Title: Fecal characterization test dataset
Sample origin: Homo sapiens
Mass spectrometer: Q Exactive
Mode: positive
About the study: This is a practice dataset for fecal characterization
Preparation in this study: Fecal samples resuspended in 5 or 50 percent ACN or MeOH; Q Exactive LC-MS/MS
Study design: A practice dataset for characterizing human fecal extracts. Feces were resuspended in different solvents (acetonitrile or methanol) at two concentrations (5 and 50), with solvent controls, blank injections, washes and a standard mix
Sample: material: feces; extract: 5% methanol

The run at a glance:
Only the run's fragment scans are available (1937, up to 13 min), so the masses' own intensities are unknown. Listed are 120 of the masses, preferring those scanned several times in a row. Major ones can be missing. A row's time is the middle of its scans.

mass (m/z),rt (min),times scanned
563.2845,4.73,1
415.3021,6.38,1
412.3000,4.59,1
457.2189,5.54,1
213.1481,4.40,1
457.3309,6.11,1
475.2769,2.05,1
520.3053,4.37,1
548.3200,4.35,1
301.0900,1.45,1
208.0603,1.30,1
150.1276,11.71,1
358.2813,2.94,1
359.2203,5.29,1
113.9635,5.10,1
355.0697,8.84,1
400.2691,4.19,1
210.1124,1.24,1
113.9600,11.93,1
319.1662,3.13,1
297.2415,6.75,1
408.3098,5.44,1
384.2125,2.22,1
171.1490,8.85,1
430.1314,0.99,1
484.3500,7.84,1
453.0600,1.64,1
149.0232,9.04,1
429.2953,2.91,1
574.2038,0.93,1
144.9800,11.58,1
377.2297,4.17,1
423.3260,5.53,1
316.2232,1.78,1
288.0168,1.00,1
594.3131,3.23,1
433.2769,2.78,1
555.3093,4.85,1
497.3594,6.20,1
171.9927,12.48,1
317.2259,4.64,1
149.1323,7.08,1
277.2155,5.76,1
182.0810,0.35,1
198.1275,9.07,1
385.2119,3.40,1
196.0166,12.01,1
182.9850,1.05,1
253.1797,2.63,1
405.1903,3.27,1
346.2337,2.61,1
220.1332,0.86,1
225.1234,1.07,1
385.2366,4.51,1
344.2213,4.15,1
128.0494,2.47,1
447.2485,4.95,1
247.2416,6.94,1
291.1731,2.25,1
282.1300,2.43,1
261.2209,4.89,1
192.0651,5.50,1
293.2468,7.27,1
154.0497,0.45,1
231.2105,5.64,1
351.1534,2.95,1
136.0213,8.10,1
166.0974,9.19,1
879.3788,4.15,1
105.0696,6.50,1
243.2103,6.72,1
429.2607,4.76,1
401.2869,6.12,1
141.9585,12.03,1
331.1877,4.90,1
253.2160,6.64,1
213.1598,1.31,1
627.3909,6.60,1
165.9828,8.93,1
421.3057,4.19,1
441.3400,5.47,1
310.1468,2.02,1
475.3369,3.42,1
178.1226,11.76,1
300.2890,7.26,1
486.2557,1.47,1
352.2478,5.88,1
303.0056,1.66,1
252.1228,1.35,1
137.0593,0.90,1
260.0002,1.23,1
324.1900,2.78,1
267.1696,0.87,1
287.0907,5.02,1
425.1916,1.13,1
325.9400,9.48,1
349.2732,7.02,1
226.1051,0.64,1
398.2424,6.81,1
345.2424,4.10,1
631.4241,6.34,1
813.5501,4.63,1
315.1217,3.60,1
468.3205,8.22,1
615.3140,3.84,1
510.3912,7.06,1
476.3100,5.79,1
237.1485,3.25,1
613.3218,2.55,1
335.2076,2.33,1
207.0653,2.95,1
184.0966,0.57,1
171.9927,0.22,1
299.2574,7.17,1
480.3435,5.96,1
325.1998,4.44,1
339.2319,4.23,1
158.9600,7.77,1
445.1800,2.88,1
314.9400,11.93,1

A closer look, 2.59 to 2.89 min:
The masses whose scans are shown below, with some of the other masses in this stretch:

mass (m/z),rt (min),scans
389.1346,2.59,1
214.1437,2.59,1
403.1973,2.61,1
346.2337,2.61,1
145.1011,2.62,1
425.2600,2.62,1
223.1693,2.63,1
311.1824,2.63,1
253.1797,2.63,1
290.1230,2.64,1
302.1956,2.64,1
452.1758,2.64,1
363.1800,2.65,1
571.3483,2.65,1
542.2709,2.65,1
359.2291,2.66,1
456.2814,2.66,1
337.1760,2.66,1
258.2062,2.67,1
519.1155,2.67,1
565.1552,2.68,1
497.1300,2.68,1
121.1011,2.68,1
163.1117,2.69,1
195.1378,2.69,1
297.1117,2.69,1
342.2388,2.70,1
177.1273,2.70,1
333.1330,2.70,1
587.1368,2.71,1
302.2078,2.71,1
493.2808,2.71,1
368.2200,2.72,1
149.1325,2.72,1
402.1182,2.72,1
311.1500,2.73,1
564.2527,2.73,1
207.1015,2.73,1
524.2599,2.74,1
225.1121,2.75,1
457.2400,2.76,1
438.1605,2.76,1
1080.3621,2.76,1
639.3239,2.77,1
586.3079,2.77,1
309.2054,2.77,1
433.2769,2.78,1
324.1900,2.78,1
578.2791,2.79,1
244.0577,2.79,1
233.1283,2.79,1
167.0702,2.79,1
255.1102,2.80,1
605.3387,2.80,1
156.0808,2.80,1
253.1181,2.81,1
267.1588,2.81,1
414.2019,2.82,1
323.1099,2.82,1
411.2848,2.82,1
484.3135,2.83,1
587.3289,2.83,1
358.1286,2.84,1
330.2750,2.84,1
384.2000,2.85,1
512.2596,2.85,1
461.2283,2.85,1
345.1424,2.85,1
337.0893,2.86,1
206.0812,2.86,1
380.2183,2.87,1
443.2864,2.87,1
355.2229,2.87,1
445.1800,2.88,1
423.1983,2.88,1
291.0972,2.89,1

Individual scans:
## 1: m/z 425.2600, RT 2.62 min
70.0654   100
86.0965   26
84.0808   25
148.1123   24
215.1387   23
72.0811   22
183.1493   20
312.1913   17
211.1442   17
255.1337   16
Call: Small ions: 148.1123 C10H14N+, 86.0965 C5H12N+, 84.0808 C5H10N+, 72.0811 C4H10N+, 70.0654 C4H8N+.

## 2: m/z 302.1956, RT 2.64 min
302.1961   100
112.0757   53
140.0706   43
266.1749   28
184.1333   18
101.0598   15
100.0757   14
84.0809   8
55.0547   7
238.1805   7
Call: Composition C15H28NO5+; not identified further. Estimated probability 1.00.
Peak formulas, by exact mass: 55.0547 = C4H7+ | 84.0809 = C5H10N+ | 100.0757 = C5H10NO+ | 101.0598 = C5H9O2+ | 112.0757 = C6H10NO+ | 140.0706 = C7H10NO2+ | 184.1333 = C10H18NO2+ | 238.1805 = C14H24NO2+ | 266.1749 = C15H24NO3+ | 302.1961 = precursor

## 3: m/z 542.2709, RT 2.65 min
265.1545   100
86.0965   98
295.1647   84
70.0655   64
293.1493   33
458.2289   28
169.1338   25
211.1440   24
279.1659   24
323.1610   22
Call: C25H40N3O10+; most likely C25H39N3O10 as [M+H]+. No structure assigned. Estimated probability 0.92.
Peak formulas, by exact mass: 70.0655 = C4H8N+ | 86.0965 = C5H12N+ | 169.1338 = C9H17N2O+ | 211.1440 = C11H19N2O2+ | 265.1545 = C14H21N2O3+ | 293.1493 = C15H21N2O4+ | 295.1647 = C15H23N2O4+ | 323.1610 = C16H23N2O5+ | 458.2289 = C24H32N3O6+
Candidates for C25H39N3O10 [M+H]+, with the chance of each: 0.16 CC(C)CC(NC(=O)C(NCC(=O)C(O)C(O)C(O)CO)C(C)O)C(=O)NC(Cc1ccccc1)C(=O)O (in silico) | 0.03 CCC(C)C(NC(=O)C(NCC(=O)C(O)C(O)C(O)CO)C(C)O)C(=O)NC(Cc1ccccc1)C(=O)O (in silico) | 0.81 other

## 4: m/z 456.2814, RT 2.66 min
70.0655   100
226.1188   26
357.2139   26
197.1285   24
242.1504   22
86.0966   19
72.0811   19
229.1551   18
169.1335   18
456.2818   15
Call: C21H38N5O6+; most likely C21H37N5O6 as [M+H]+. No structure assigned. Estimated probability 0.99.
Peak formulas, by exact mass: 70.0655 = C4H8N+ | 72.0811 = C4H10N+ | 86.0966 = C5H12N+ | 169.1335 = C9H17N2O+ | 197.1285 = C10H17N2O2+ | 226.1188 = C10H16N3O3+ | 229.1551 = C11H21N2O3+ | 242.1504 = C11H20N3O3+ | 357.2139 = C16H29N4O5+ | 456.2818 = precursor

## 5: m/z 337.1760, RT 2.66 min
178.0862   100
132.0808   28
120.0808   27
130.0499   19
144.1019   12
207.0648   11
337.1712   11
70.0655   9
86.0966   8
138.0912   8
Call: C17H25N2O5+; most likely C17H24N2O5 as [M+H]+. No structure assigned. Estimated probability 0.93. Class: Carboxylic acids and derivatives.
Peak formulas, by exact mass: 70.0655 = C4H8N+ | 86.0966 = C5H12N+ | 120.0808 = C8H10N+ | 130.0499 = C5H8NO3+ | 132.0808 = C9H10N+ | 138.0912 = C8H12NO+ | 144.1019 = C7H14NO2+ | 178.0862 = C10H12NO2+ | 207.0648 = C11H11O4+
Candidates for C17H24N2O5 [M+H]+, with the chance of each: 0.23 CC(C)CC(NC(=O)C(Cc1ccccc1)NCC(=O)O)C(=O)O | 0.09 CCC(C)C(NC(=O)C(Cc1ccccc1)NCC(=O)O)C(=O)O (in silico) | 0.68 other

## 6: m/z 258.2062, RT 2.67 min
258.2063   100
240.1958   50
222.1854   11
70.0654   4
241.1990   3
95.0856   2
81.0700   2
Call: C14H28NO3+; most likely C14H27NO3 as [M+H]+. No structure assigned. Estimated probability 0.95.
Peak formulas, by exact mass: 70.0654 = C4H8N+ | 95.0856 = C7H11+ | 222.1854 = C14H24NO+ | 240.1958 = C14H26NO2+ | 258.2063 = precursor
Candidates for C14H27NO3 [M+H]+, with the chance of each: 0.21 CC1NC(CCCCCCCC(=O)O)CCC1O | 0.79 other

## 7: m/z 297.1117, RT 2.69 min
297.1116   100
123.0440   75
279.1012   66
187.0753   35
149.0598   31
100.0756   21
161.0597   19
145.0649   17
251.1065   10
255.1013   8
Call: Composition C18H17O4+; not identified further. Estimated probability 1.00.
Peak formulas, by exact mass: 123.0440 = C7H7O2+ | 145.0649 = C10H9O+ | 149.0598 = C9H9O2+ | 161.0597 = C10H9O2+ | 187.0753 = C12H11O2+ | 251.1065 = C17H15O2+ | 255.1013 = C16H15O3+ | 279.1012 = C18H15O3+ | 297.1116 = precursor

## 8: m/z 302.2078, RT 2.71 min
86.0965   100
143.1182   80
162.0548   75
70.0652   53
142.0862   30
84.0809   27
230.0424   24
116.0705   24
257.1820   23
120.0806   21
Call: C14H28N3O4+; most likely C14H27N3O4 as [M+H]+. No structure assigned. A better scan would help confirm this. Estimated probability 0.83.
Peak formulas, by exact mass: 70.0652 = C4H8N+ | 84.0809 = C5H10N+ | 86.0965 = C5H12N+ | 116.0705 = C5H10NO2+ | 120.0806 = C8H10N+ | 142.0862 = C7H12NO2+ | 143.1182 = C7H15N2O+ | 162.0548 = C9H8NO2+

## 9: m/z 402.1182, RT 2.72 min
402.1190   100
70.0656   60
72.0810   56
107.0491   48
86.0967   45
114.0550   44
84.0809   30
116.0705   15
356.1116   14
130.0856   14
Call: Formula only (level 4): C20H19NO8, [M+H]+.
Peak formulas, by exact mass: 70.0656 = C4H8N+ | 72.0810 = C4H10N+ | 84.0809 = C5H10N+ | 86.0967 = C5H12N+ | 107.0491 = C7H7O+ | 114.0550 = C5H8NO2+ | 116.0705 = C5H10NO2+ | 130.0856 = C6H12NO2+ | 356.1116 = C19H18NO6+ | 402.1190 = precursor

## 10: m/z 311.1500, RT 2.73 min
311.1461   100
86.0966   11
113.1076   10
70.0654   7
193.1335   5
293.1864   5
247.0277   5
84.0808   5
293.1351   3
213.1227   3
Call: Small ions: 113.1076 C6H13N2+, 86.0966 C5H12N+, 84.0808 C5H10N+, 70.0654 C4H8N+. Ranked ion formulas (unconfirmed): C17H19N4O2+, score 0.45.

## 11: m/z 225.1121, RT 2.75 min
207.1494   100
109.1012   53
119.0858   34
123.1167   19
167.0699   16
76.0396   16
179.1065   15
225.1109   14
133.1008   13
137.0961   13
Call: Losses from the precursor: CH2O2 to 179.1065. Small ions: 137.0961 C9H13O+, 133.1008 C10H13+, 123.1167 C9H15+, 119.0858 C9H11+, 109.1012 C8H13+, 76.0396 C2H6NO2+.

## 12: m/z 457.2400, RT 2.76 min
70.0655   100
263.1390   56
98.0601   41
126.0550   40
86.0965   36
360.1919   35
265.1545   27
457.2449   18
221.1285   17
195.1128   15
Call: Tentative composition C19H33N6O7+. The call may need more than this one scan. Estimated probability 0.67.
Peak formulas, by exact mass: 70.0655 = C4H8N+ | 86.0965 = C5H12N+ | 98.0601 = C5H8NO+ | 126.0550 = C6H8NO2+ | 195.1128 = C10H15N2O2+ | 221.1285 = C12H17N2O2+ | 263.1390 = C14H19N2O3+ | 265.1545 = C14H21N2O3+ | 457.2449 = precursor

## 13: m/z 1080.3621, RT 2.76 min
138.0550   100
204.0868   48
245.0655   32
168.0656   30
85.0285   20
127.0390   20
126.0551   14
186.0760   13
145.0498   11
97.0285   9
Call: Small ions: 168.0656 C8H10NO3+, 138.0550 C7H8NO2+, 127.0390 C6H7O3+, 126.0551 C6H8NO2+, 97.0285 C5H5O2+, 85.0285 C4H5O2+.

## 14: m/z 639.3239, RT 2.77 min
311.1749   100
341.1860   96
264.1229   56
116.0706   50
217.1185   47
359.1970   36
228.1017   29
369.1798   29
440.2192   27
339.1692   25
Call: C30H47N4O11+; most likely C30H46N4O11 as [M+H]+. No structure assigned. Estimated probability 0.90.
Peak formulas, by exact mass: 116.0706 = C5H10NO2+ | 217.1185 = C9H17N2O4+ | 228.1017 = C14H14NO2+ | 264.1229 = C14H18NO4+ | 311.1749 = C19H23N2O2+ | 339.1692 = C20H23N2O3+ | 341.1860 = C20H25N2O3+ | 359.1970 = C20H27N2O4+ | 369.1798 = C21H25N2O4+ | 440.2192 = C26H32O6+•
Candidates for C30H46N4O11 [M+H]+, with the chance of each: 0.11 CC(C)CC(NC(=O)C(Cc1ccccc1)NCC(=O)C(O)C(O)C(O)CO)C(=O)NC(C(=O)N1CCCC1C(=O)O)C(C)O (in silico) | 0.89 other

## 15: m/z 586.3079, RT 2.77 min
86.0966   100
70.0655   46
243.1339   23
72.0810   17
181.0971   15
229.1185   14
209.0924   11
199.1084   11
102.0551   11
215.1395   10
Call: C26H44N5O10+; most likely C26H43N5O10 as [M+H]+. No structure assigned. Estimated probability 0.98. Class: Polypeptides.
Peak formulas, by exact mass: 70.0655 = C4H8N+ | 72.0810 = C4H10N+ | 86.0966 = C5H12N+ | 102.0551 = C4H8NO2+ | 181.0971 = C9H13N2O2+ | 199.1084 = C9H15N2O3+ | 209.0924 = C10H13N2O3+ | 215.1395 = C10H19N2O3+ | 229.1185 = C10H17N2O4+ | 243.1339 = C11H19N2O4+

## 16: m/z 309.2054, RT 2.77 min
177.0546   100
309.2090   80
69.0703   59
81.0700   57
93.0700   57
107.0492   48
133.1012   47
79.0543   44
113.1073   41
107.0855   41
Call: Small ions: 133.1012 C10H13+, 113.1073 C6H13N2+, 107.0855 C8H11+, 107.0492 C7H7O+, 93.0700 C7H9+, 81.0700 C6H9+, 79.0543 C6H7+, 69.0703 C5H9+.

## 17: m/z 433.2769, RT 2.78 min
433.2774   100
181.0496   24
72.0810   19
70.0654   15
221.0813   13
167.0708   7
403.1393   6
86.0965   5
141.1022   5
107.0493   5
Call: Small ions: 167.0708 C9H11O3+, 141.1022 C7H13N2O+, 107.0493 C7H7O+, 86.0965 C5H12N+, 72.0810 C4H10N+, 70.0654 C4H8N+.

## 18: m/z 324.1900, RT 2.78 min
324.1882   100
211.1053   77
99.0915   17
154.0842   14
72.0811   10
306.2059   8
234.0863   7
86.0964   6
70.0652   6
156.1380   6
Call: Comes out with scan 8, and together they fit one molecule, C14H27N3O4, as [M+H]+ there and [M+Na]+ here. The ion is then C14H27N3NaO4+.
Peak formulas, by exact mass: 70.0652 = C4H8N+ | 72.0811 = C4H10N+ | 86.0964 = C5H12N+ | 99.0915 = C5H11N2+ | 154.0842 = C6H13NNaO2+ | 156.1380 = C9H18NO+ | 211.1053 = C8H16N2NaO3+ | 324.1882 = precursor

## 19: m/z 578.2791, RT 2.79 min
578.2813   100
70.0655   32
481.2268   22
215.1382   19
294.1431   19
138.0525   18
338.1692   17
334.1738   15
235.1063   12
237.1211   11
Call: C25H41N5NaO9+; most likely C25H41N5O9 as [M+Na]+. No structure assigned. Estimated probability 0.89.
Peak formulas, by exact mass: 70.0655 = C4H8N+ | 138.0525 = C5H9NNaO2+ | 215.1382 = C10H19N2O3+ | 235.1063 = C10H13N5O2+• | 237.1211 = C10H18N2NaO3+ | 294.1431 = C12H21N3NaO4+ | 334.1738 = C15H25N3NaO4+ | 338.1692 = C14H25N3NaO5+ | 481.2268 = C20H34N4NaO8+ | 578.2813 = precursor

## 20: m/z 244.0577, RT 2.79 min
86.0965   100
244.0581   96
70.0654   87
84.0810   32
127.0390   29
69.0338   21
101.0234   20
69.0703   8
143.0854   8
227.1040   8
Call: Ranked ion formulas (unconfirmed): C6H15NO7P+, score 0.53. Assuming C6H15NO7P+: fragments: 127.0390 C6H7O3+, 101.0234 C4H5O3+, 86.0965 C5H12N+, 84.0810 C5H10N+, 70.0654 C4H8N+, 69.0703 C5H9+, 69.0338 C4H5O+.

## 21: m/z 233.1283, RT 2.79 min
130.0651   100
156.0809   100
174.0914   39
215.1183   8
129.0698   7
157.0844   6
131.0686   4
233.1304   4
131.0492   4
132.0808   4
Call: Tentatively N-acetyl-l-tryptophanol, CC(=O)NC(CO)Cc1c[nH]c2ccccc12 (C13H16N2O2, [M+H]+). Estimated probability 0.62. Class: Indoles and derivatives.
Peak formulas, by exact mass: 129.0698 = C10H9+ | 130.0651 = C9H8N+ | 156.0809 = C11H10N+ | 174.0914 = C11H12NO+ | 215.1183 = C13H15N2O+ | 233.1304 = precursor
Candidates for C13H16N2O2 [M+H]+, with the chance of each: 0.62 N-acetyl-l-tryptophanol, CC(=O)NC(CO)Cc1c[nH]c2ccccc12 | 0.38 other

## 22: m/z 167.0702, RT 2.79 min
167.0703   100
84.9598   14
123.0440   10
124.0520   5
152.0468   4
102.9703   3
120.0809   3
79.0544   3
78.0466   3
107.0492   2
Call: Losses from the precursor: C2H4O2 to 107.0492. Small ions: 123.0440 C7H7O2+, 107.0492 C7H7O+, 79.0544 C6H7+.

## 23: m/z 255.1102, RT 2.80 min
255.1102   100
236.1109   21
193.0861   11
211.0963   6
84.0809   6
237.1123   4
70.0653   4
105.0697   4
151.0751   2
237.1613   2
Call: Comes out with scan 21, and the two masses fit one molecule, C13H16N2O2, as [M+H]+ there and [M+Na]+ here. That would make the ion C13H16N2NaO2+.
Peak formulas, by exact mass: 70.0653 = C4H8N+ | 84.0809 = C5H10N+ | 105.0697 = C8H9+ | 151.0751 = C9H11O2+ | 193.0861 = C12H12NNa+• | 211.0963 = C12H14NNaO+• | 255.1102 = precursor

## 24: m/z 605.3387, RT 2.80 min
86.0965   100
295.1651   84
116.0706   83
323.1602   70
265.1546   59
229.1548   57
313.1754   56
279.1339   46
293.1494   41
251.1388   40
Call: C27H49N4O11+; most likely C27H48N4O11 as [M+H]+. No structure assigned. Estimated probability 0.91. Class: Carboxylic acids and derivatives.
Peak formulas, by exact mass: 86.0965 = C5H12N+ | 116.0706 = C5H10NO2+ | 229.1548 = C11H21N2O3+ | 251.1388 = C13H19N2O3+ | 265.1546 = C14H21N2O3+ | 279.1339 = C14H19N2O4+ | 293.1494 = C15H21N2O4+ | 295.1651 = C15H23N2O4+ | 313.1754 = C15H25N2O5+ | 323.1602 = C16H23N2O5+

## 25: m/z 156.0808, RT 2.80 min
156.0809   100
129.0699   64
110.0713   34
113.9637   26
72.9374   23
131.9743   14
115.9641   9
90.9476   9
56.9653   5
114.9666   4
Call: Tentative composition C11H10N+. Possibly formed in the source.

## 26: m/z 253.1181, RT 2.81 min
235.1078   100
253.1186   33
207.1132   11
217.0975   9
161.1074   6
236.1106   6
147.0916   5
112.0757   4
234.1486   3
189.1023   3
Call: C12H17N2O4+; most likely C12H16N2O4 as [M+H]+. No structure assigned. Estimated probability 0.96.
Peak formulas, by exact mass: 112.0757 = C6H10NO+ | 147.0916 = C9H11N2+ | 161.1074 = C10H13N2+ | 207.1132 = C11H15N2O2+ | 217.0975 = C12H13N2O2+ | 235.1078 = C12H15N2O3+ | 253.1186 = precursor
Candidates for C12H16N2O4 [M+H]+, with the chance of each: 0.32 3-ethyl-2,5-pyrazinedipropanoic acid, CCc1nc(CCC(=O)O)cnc1CCC(=O)O | 0.13 Cc1nc(CCC(=O)O)c(C)nc1CCC(=O)O | 0.05 OCC1Cc2nc3c(nc2CO1)C(CO)OCC3 | 0.50 other

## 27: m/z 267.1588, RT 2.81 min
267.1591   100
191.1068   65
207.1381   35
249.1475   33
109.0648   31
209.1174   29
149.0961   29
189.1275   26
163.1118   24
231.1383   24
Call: Precursor ion composition C15H23O4+; no structure assigned.
Peak formulas, by exact mass: 109.0648 = C7H9O+ | 149.0961 = C10H13O+ | 163.1118 = C11H15O+ | 189.1275 = C13H17O+ | 191.1068 = C12H15O2+ | 207.1381 = C13H19O2+ | 209.1174 = C12H17O3+ | 231.1383 = C15H19O2+ | 249.1475 = C15H21O3+ | 267.1591 = precursor

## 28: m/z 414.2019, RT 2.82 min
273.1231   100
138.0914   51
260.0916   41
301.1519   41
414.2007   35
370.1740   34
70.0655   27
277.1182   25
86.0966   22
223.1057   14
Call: Small ions: 138.0914 C8H12NO+, 86.0966 C5H12N+, 70.0655 C4H8N+.

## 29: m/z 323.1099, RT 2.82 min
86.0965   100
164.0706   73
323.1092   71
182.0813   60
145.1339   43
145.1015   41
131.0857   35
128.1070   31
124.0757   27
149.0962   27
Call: Small ions: 149.0962 C10H13O+, 145.1339 C7H17N2O+, 145.1015 C11H13+, 131.0857 C10H11+, 128.1070 C7H14NO+, 124.0757 C7H10NO+, 86.0965 C5H12N+. Ranked ion formulas (unconfirmed): C12H15N6O5+, score 0.14.

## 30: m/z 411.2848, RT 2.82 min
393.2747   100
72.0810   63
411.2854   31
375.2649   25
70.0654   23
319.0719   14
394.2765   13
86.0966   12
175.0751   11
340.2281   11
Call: C22H39N2O5+; most likely C22H38N2O5 as [M+H]+. No structure assigned. Estimated probability 0.93.
Peak formulas, by exact mass: 70.0654 = C4H8N+ | 72.0810 = C4H10N+ | 86.0966 = C5H12N+ | 175.0751 = C11H11O2+ | 340.2281 = C22H30NO2+ | 375.2649 = C22H35N2O3+ | 393.2747 = C22H37N2O4+ | 411.2854 = precursor

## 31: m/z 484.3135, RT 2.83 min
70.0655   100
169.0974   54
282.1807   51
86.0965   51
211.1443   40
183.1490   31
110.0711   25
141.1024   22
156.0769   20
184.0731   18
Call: C23H42N5O6+; most likely C23H41N5O6 as [M+H]+. No structure assigned. Estimated probability 0.96. Class: Polypeptides.
Peak formulas, by exact mass: 70.0655 = C4H8N+ | 86.0965 = C5H12N+ | 110.0711 = C5H8N3+ | 141.1024 = C7H13N2O+ | 156.0769 = C6H10N3O2+ | 169.0974 = C8H13N2O2+ | 183.1490 = C10H19N2O+ | 211.1443 = C11H19N2O2+ | 282.1807 = C14H24N3O3+
Candidates for C23H41N5O6 [M+H]+, with the chance of each: 0.09 CCC(C)C(N)C(=O)N1CCCC1C(=O)NC(C)C(=O)NC(C(=O)NC(C)C(=O)O)C(C)CC (in silico) | 0.03 CCC(C)C(NC(=O)C(C)NC(=O)C1CCCN1C(=O)C(N)CC(C)C)C(=O)NC(C)C(=O)O (in silico) | 0.88 other

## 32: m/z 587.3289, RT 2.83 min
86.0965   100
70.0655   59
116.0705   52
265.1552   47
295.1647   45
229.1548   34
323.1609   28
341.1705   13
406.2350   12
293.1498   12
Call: Appears at about the same time as scan 24, and the two masses fit one molecule, C27H48N4O11, as [M+H]+ there and [M+H-H2O]+ here. So this ion is probably C27H47N4O10+.
Peak formulas, by exact mass: 70.0655 = C4H8N+ | 86.0965 = C5H12N+ | 116.0705 = C5H10NO2+ | 229.1548 = C11H21N2O3+ | 265.1552 = C14H21N2O3+ | 293.1498 = C15H21N2O4+ | 295.1647 = C15H23N2O4+ | 323.1609 = C16H23N2O5+ | 341.1705 = C16H25N2O6+

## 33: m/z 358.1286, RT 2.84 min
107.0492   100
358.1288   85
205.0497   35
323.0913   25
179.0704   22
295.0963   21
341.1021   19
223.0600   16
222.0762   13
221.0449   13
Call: C19H20NO6+; most likely C19H19NO6 as [M+H]+. No structure assigned. Estimated probability 0.86.
Peak formulas, by exact mass: 107.0492 = C7H7O+ | 179.0704 = C10H11O3+ | 205.0497 = C11H9O4+ | 221.0449 = C11H9O5+ | 222.0762 = C11H12NO4+ | 223.0600 = C11H11O5+ | 295.0963 = C18H15O4+ | 323.0913 = C19H15O5+ | 341.1021 = C19H17O6+ | 358.1288 = precursor
Candidates for C19H19NO6 [M+H]+, with the chance of each: 0.19 O=C1c2c(cc(O)c(C3CCCN3)c2O)OC(c2ccc(O)cc2)C1O (in silico) | 0.81 other

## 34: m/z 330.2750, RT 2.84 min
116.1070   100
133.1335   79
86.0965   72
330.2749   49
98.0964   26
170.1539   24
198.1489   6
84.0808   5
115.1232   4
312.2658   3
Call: C17H36N3O3+; most likely C17H35N3O3 as [M+H]+. No structure assigned. Estimated probability 0.98. Class: Carboxylic acids and derivatives.
Peak formulas, by exact mass: 84.0808 = C5H10N+ | 86.0965 = C5H12N+ | 98.0964 = C6H12N+ | 115.1232 = C6H15N2+ | 116.1070 = C6H14NO+ | 133.1335 = C6H17N2O+ | 170.1539 = C10H20NO+ | 198.1489 = C11H20NO2+ | 330.2749 = precursor

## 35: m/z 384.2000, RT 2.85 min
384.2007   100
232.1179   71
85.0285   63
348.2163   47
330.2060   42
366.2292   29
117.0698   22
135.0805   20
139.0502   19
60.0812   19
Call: C19H30NO7+; most likely C19H29NO7 as [M+H]+. No structure assigned. Estimated probability 0.89. Class: Fatty Acyls.
Peak formulas, by exact mass: 60.0812 = C3H10N+ | 85.0285 = C4H5O2+ | 117.0698 = C9H9+ | 135.0805 = C9H11O+ | 232.1179 = C10H18NO5+ | 384.2007 = precursor

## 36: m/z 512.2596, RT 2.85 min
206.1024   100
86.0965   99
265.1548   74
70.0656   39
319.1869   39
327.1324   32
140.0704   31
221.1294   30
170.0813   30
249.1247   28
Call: Small ions: 170.0813 C8H12NO3+, 140.0704 C7H10NO2+, 86.0965 C5H12N+, 70.0656 C4H8N+. Ranked ion formulas (unconfirmed): C24H38N3O9+, score 0.29.

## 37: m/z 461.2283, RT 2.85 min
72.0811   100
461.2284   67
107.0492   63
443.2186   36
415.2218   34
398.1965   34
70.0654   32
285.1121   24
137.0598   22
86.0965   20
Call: C24H33N2O7+; most likely C24H32N2O7 as [M+H]+. No structure assigned. Estimated probability 0.89.
Peak formulas, by exact mass: 70.0654 = C4H8N+ | 72.0811 = C4H10N+ | 86.0965 = C5H12N+ | 107.0492 = C7H7O+ | 137.0598 = C8H9O2+ | 285.1121 = C17H17O4+ | 398.1965 = C23H28NO5+ | 415.2218 = C23H31N2O5+ | 443.2186 = C24H31N2O6+ | 461.2284 = precursor

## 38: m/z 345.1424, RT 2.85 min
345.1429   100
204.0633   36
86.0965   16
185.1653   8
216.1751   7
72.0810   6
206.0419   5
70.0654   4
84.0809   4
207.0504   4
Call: Small ions: 86.0965 C5H12N+, 84.0809 C5H10N+, 72.0810 C4H10N+, 70.0654 C4H8N+. Ranked ion formulas (unconfirmed): C16H22N2NaO5+, score 0.09.

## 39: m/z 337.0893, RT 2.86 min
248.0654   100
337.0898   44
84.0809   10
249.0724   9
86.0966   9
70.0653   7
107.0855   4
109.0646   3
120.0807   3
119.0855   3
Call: C14H18NaO8+; most likely C14H18O8 as [M+Na]+. No structure assigned. Estimated probability 0.92.
Peak formulas, by exact mass: 248.0654 = C11H13NaO5+• | 249.0724 = C11H14NaO5+ | 337.0898 = precursor

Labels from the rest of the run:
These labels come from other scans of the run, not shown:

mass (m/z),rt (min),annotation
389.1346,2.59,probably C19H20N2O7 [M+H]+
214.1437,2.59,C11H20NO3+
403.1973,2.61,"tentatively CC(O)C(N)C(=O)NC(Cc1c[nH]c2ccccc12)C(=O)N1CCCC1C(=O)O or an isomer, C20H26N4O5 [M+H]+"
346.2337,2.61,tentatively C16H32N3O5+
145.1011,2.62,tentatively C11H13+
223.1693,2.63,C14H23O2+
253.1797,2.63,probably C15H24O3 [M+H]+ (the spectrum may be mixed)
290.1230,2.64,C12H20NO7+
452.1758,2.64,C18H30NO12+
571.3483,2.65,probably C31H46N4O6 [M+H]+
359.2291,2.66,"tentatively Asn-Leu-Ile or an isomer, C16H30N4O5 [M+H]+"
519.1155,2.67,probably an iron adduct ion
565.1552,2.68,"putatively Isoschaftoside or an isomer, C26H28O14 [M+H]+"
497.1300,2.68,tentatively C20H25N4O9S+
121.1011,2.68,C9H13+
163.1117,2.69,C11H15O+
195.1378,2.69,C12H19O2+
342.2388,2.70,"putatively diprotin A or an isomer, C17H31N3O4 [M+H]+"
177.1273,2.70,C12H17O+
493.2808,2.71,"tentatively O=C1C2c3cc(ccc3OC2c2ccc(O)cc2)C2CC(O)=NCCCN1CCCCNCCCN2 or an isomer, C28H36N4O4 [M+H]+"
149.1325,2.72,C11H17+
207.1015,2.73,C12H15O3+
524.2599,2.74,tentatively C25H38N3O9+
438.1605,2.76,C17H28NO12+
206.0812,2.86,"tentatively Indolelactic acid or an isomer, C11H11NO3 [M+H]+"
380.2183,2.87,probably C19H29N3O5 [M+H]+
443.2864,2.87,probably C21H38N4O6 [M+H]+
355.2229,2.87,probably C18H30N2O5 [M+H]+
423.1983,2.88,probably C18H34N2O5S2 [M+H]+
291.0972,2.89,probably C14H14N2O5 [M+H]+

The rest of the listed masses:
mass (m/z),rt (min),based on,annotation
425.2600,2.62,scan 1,unassigned
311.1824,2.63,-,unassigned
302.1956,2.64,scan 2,C15H28NO5+
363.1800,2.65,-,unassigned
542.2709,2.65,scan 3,probably C25H39N3O10 [M+H]+
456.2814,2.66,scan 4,probably C21H37N5O6 [M+H]+
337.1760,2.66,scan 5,probably C17H24N2O5 [M+H]+
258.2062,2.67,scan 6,probably C14H27NO3 [M+H]+
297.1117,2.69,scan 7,C18H17O4+
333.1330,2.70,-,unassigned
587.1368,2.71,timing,probably [M+Na]+ of the molecule that gives 565.1552 (putatively Isoschaftoside or an isomer)
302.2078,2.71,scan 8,probably C14H27N3O4 [M+H]+
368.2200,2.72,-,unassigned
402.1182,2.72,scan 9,probably C20H19NO8 [M+H]+
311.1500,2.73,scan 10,unassigned
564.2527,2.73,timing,probably [M+Na]+ of the molecule that gives 542.2709 (C25H39N3O10)
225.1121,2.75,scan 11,unassigned
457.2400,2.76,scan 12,tentatively C19H33N6O7+
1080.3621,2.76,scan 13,unassigned
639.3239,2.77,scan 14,probably C30H46N4O11 [M+H]+
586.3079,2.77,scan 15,probably C26H43N5O10 [M+H]+
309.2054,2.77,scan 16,unassigned
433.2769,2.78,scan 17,unassigned
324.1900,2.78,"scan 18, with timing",probably [M+Na]+ of the molecule that gives 302.2078 (C14H27N3O4)
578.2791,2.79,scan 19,probably C25H41N5O9 [M+Na]+
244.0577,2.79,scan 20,unassigned
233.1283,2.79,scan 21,"tentatively N-acetyl-l-tryptophanol, C13H16N2O2 [M+H]+"
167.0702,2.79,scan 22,unassigned
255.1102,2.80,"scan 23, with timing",probably [M+Na]+ of the molecule that gives 233.1283 (tentatively N-acetyl-l-tryptophanol)
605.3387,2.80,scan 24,probably C27H48N4O11 [M+H]+
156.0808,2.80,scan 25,tentatively C11H10N+
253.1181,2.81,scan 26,probably C12H16N2O4 [M+H]+
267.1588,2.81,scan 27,C15H23O4+
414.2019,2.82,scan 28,unassigned
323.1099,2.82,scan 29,unassigned
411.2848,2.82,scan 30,probably C22H38N2O5 [M+H]+
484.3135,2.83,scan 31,probably C23H41N5O6 [M+H]+
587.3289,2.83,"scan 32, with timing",probably [M+H-H2O]+ of the molecule that gives 605.3387 (C27H48N4O11)
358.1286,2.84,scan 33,probably C19H19NO6 [M+H]+
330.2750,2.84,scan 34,probably C17H35N3O3 [M+H]+
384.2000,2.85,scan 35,probably C19H29NO7 [M+H]+
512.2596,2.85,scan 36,unassigned
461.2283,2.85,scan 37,probably C24H32N2O7 [M+H]+
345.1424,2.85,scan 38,unassigned
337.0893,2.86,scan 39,probably C14H18O8 [M+Na]+
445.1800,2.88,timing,probably [M+Na]+ of the molecule that gives 423.1983 (C18H34N2O5S2)

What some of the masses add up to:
- At 2.65 min, 2 masses probably come from one molecule, C25H39N3O10: 542.2709 [M+H]+ and 564.2527 [M+Na]+.
- At 2.68 min, 2 masses probably come from one molecule, putatively Isoschaftoside or an isomer (C26H28O14): 565.1552 [M+H]+ and 587.1368 [M+Na]+.
- At 2.71 min, 2 masses probably come from one molecule, C14H27N3O4: 302.2078 [M+H]+ and 324.1900 [M+Na]+.
- At 2.79 min, 2 masses probably come from one molecule, tentatively N-acetyl-l-tryptophanol (C13H16N2O2): 233.1283 [M+H]+ and 255.1102 [M+Na]+.
- At 2.80 min, 2 masses probably come from one molecule, C27H48N4O11: 605.3387 [M+H]+ and 587.3289 [M+H-H2O]+.
- At 2.88 min, 2 masses probably come from one molecule, C18H34N2O5S2: 423.1983 [M+H]+ and 445.1800 [M+Na]+.